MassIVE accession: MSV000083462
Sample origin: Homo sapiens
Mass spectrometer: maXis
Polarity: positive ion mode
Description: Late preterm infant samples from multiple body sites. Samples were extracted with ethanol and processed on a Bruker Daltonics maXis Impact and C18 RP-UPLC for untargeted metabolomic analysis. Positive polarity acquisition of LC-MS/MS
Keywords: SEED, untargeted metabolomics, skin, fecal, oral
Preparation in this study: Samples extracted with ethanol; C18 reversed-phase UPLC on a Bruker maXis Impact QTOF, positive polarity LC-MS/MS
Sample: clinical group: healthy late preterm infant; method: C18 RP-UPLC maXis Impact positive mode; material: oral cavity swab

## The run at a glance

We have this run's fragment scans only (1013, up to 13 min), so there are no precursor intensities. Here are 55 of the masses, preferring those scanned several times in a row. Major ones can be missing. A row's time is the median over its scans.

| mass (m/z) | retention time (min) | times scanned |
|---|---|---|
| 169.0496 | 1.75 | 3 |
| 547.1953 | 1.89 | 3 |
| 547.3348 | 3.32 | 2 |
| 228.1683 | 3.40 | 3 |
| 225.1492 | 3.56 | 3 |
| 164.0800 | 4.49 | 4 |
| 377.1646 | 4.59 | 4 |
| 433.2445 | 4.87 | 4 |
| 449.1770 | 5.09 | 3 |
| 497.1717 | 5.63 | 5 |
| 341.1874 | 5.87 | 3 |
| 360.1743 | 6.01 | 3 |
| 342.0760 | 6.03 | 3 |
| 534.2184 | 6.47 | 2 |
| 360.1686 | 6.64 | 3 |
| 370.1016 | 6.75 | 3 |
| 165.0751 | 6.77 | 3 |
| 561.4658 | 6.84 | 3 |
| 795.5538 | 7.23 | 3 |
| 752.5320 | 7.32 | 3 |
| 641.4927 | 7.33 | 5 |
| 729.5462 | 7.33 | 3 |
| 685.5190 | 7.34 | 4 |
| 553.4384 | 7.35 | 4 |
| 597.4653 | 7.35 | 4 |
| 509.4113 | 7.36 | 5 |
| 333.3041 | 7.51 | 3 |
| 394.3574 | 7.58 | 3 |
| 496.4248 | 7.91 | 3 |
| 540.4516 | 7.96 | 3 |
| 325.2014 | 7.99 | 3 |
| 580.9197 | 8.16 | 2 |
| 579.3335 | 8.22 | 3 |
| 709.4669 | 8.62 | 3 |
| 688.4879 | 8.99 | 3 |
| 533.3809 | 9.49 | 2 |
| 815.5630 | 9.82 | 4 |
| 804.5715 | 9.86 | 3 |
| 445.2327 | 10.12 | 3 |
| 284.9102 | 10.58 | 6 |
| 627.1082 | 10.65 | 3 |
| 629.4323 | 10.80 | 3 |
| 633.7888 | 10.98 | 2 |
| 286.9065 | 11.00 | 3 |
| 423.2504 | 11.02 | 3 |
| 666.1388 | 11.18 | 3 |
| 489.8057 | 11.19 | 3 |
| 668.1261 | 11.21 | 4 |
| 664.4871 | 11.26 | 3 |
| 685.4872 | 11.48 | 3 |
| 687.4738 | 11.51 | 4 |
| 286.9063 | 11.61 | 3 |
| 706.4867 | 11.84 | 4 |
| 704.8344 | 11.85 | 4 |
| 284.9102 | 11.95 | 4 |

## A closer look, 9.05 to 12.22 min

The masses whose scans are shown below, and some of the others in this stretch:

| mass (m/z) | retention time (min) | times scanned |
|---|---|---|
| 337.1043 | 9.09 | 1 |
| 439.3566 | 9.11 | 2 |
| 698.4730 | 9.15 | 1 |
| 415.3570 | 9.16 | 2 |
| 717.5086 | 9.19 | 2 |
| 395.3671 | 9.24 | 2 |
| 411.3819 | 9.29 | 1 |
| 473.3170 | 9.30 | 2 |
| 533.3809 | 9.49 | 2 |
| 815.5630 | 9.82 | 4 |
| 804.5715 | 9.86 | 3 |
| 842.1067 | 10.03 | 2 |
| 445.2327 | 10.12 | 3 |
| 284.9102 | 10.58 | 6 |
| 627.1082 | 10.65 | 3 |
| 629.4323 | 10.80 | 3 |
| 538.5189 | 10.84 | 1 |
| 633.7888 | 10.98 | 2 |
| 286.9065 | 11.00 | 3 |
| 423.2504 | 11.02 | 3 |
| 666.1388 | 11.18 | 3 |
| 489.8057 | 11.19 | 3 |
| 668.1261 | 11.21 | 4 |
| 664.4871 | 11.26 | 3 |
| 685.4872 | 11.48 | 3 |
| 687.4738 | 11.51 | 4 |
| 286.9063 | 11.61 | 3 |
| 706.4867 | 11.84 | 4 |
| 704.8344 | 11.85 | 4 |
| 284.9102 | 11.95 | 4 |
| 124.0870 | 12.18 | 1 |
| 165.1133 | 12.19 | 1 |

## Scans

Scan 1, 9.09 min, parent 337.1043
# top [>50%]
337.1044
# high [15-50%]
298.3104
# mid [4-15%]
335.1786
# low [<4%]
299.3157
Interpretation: Best ion formula, uncertain: C18H18NaO5+. A better scan would help confirm this.

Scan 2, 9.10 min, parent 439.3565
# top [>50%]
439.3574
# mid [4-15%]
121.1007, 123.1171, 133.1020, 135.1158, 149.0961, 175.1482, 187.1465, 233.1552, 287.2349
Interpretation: Ion C30H47O2+, likely [M+H]+ of C30H46O2; structure open. Confidence 0.91.
Peak assignments:
m/z 439.3574 precursor
m/z 287.2349 C20H31O+
m/z 233.1552 C15H21O2+
m/z 187.1465 C14H19+
m/z 175.1482 C13H19+
m/z 149.0961 C10H13O+
m/z 135.1158 C10H15+
m/z 133.1020 C10H13+
m/z 123.1171 C9H15+
m/z 121.1007 C9H13+

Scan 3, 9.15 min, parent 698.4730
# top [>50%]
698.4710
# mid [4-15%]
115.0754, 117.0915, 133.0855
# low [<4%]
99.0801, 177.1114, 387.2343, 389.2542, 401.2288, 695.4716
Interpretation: Best ion formula, uncertain: C38H69NO8P+. A better scan would help confirm this. Confidence 0.80.
Peak assignments:
m/z 698.4710 precursor
m/z 401.2288 C17H38O8P+
m/z 117.0915 C6H13O2+
m/z 115.0754 C6H11O2+
m/z 99.0801 C6H11O+

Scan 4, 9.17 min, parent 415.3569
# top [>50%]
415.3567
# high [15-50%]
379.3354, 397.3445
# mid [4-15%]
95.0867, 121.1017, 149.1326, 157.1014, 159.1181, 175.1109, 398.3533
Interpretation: Ion C28H47O2+, likely [M+H]+ of C28H46O2; structure open. Confidence 0.81.
Chance of each structure for C28H46O2 [M+H]+:
CC(C)C(C)CCC(C)C1CCC2C3C(C=O)=C4CC(O)CCC4(C)C3CCC12C: 17%
7-Ketocampesterol, CC(C)C(C)CCC(C)C1CCC2C3C(=O)C=C4CC(O)CCC4(C)C3CCC12C: 12%
CCC(CCCC1CCC2C3C(=O)C=C4CC(O)CCC4(C)C3CCC12C)C(C)C: 3%
not listed: 68%
Peak assignments:
m/z 415.3567 precursor
m/z 397.3445 C28H45O+ (H2O lost)
m/z 379.3354 C28H43+ (2 H2O lost)
m/z 175.1109 C12H15O+
m/z 159.1181 C12H15+
m/z 157.1014 C12H13+
m/z 149.1326 C11H17+
m/z 121.1017 C9H13+
m/z 95.0867 C7H11+

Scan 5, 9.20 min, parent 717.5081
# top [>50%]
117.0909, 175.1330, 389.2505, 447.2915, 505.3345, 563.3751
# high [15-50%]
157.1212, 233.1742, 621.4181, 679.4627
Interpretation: Formula candidates: C39H74O9P+ 0.40; C46H69O6+ 0.23.

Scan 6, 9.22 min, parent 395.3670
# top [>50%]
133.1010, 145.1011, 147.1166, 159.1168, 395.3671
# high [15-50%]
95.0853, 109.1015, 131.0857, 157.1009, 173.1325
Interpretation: Best ion formula, uncertain: C29H47+. Confidence 0.88.
Chance of each structure:
Ikshusterol, CCC(CCC(C)C1CCC2C3C(O)C=C4CC(O)CCC4(C)C3CCC12C)C(C)C as [M+H-2H2O]+: 19%
Stigmast-4-ene-3,6-diol, CCC(CCC(C)C1CCC2C3CC(O)C4=CC(O)CCC4(C)C3CCC12C)C(C)C as [M+H-2H2O]+: 4%
CCC(CCC(C)C1CCC2C3C=CC4=CC=CCC4(C)C3CCC12C)C(C)C as [M+H]+: 4%
not listed: 73%
Peak assignments:
m/z 395.3671 precursor
m/z 173.1325 C13H17+
m/z 159.1168 C12H15+
m/z 157.1009 C12H13+
m/z 147.1166 C11H15+
m/z 145.1011 C11H13+
m/z 133.1010 C10H13+
m/z 131.0857 C10H11+
m/z 109.1015 C8H13+
m/z 95.0853 C7H11+

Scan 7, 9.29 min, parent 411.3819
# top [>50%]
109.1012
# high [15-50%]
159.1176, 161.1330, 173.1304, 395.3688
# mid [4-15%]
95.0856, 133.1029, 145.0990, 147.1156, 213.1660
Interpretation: Ion C26H51O3+, likely [M+H]+ of C26H50O3; structure open. A better scan would help confirm this. Confidence 0.86.
Peak assignments:
m/z 161.1330 C12H17+
m/z 159.1176 C12H15+
m/z 147.1156 C11H15+
m/z 133.1029 C10H13+
m/z 109.1012 C8H13+
m/z 95.0856 C7H11+

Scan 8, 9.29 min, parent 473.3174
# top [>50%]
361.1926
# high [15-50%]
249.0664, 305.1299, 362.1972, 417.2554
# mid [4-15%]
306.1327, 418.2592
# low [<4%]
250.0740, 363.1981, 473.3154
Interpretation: Ion C29H46O3P+, likely [M+H]+ of C29H45O3P; structure open. Confidence 0.94.
Chance of each structure for C29H45O3P [M+H]+:
CC(C)(C)c1ccc(OP(C)(=O)Oc2ccc(C(C)(C)C)cc2C(C)(C)C)c(C(C)(C)C)c1: 25%
bis(2,4-ditert-butylphenyl) methyl phosphite, COP(Oc1ccc(C(C)(C)C)cc1C(C)(C)C)Oc1ccc(C(C)(C)C)cc1C(C)(C)C: 14%
Cc1cc(C(C)(C)C)c(OP(O)Oc2ccc(C(C)(C)C)cc2C(C)(C)C)c(C(C)(C)C)c1: 11%
not listed: 50%
Peak assignments:
m/z 473.3154 precursor
m/z 417.2554 C25H38O3P+ (C4H8 lost)
m/z 361.1926 C21H30O3P+
m/z 305.1299 C17H22O3P+
m/z 249.0664 C13H14O3P+

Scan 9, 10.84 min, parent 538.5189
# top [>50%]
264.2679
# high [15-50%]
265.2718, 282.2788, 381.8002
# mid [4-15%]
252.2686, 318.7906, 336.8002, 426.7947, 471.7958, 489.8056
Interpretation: Lipid: Cer 18:1;O2/16:0 (C34H67NO3, [M+H]+).
Peak assignments:
m/z 282.2788 C18H36NO+
m/z 264.2679 C18H34N+
m/z 252.2686 C17H34N+

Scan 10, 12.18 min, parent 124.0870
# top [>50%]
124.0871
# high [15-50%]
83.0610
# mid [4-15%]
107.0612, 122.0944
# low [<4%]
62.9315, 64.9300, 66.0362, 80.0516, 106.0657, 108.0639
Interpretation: The ion is C6H10N3+. Confidence 1.00. Likely class: Diazines.
Peak assignments:
m/z 124.0871 precursor
m/z 107.0612 C6H7N2+ (NH3 lost)
m/z 83.0610 C4H7N2+ (C2H3N lost)

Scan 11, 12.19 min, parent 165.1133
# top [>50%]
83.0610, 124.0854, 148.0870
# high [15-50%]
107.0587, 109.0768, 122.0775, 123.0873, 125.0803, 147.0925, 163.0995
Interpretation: Best ion formula, uncertain: C8H13N4+. Confidence 0.81.
Peak assignments:
m/z 148.0870 C8H10N3+ (NH3 lost)
m/z 124.0854 C6H10N3+ (C2H3N lost)
m/z 109.0768 C6H9N2+ (C2H4N2 lost)
m/z 107.0587 C6H7N2+ (C2H6N2 lost)
m/z 83.0610 C4H7N2+ (C4H6N2 lost)

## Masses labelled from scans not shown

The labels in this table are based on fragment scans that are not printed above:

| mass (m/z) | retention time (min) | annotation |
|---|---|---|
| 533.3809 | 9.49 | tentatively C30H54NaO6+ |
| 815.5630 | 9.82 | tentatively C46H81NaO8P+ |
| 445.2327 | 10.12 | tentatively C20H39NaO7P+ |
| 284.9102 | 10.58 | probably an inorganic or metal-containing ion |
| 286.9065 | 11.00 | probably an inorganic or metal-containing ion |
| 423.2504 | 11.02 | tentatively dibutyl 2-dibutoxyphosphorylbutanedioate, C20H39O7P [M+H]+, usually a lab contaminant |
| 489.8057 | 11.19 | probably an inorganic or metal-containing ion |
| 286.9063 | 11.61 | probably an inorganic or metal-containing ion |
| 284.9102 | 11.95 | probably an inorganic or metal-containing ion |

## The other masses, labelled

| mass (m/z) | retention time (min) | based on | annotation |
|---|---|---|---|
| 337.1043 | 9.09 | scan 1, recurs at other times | tentatively C18H18NaO5+ (perhaps background, or a peak's tail) |
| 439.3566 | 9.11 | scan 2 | probably C30H46O2 [M+H]+ |
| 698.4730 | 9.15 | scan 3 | tentatively C38H69NO8P+ |
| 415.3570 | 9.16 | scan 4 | probably C28H46O2 [M+H]+ |
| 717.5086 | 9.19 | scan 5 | not assigned |
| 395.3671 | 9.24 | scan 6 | tentatively C29H47+ |
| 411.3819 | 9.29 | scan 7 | probably C26H50O3 [M+H]+ |
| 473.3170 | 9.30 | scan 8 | probably C29H45O3P [M+H]+ |
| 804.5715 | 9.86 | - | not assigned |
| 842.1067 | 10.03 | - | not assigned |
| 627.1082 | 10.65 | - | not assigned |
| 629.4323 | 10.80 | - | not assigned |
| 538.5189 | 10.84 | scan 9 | Cer 18:1;O2/16:0, C34H67NO3 [M+H]+ |
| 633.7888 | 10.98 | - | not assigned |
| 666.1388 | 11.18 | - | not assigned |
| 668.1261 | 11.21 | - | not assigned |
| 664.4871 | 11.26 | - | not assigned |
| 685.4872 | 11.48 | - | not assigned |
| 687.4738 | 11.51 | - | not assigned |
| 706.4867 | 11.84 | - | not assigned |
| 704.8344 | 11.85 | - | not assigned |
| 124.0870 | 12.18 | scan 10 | C6H10N3+ |
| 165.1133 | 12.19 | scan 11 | tentatively C8H13N4+ |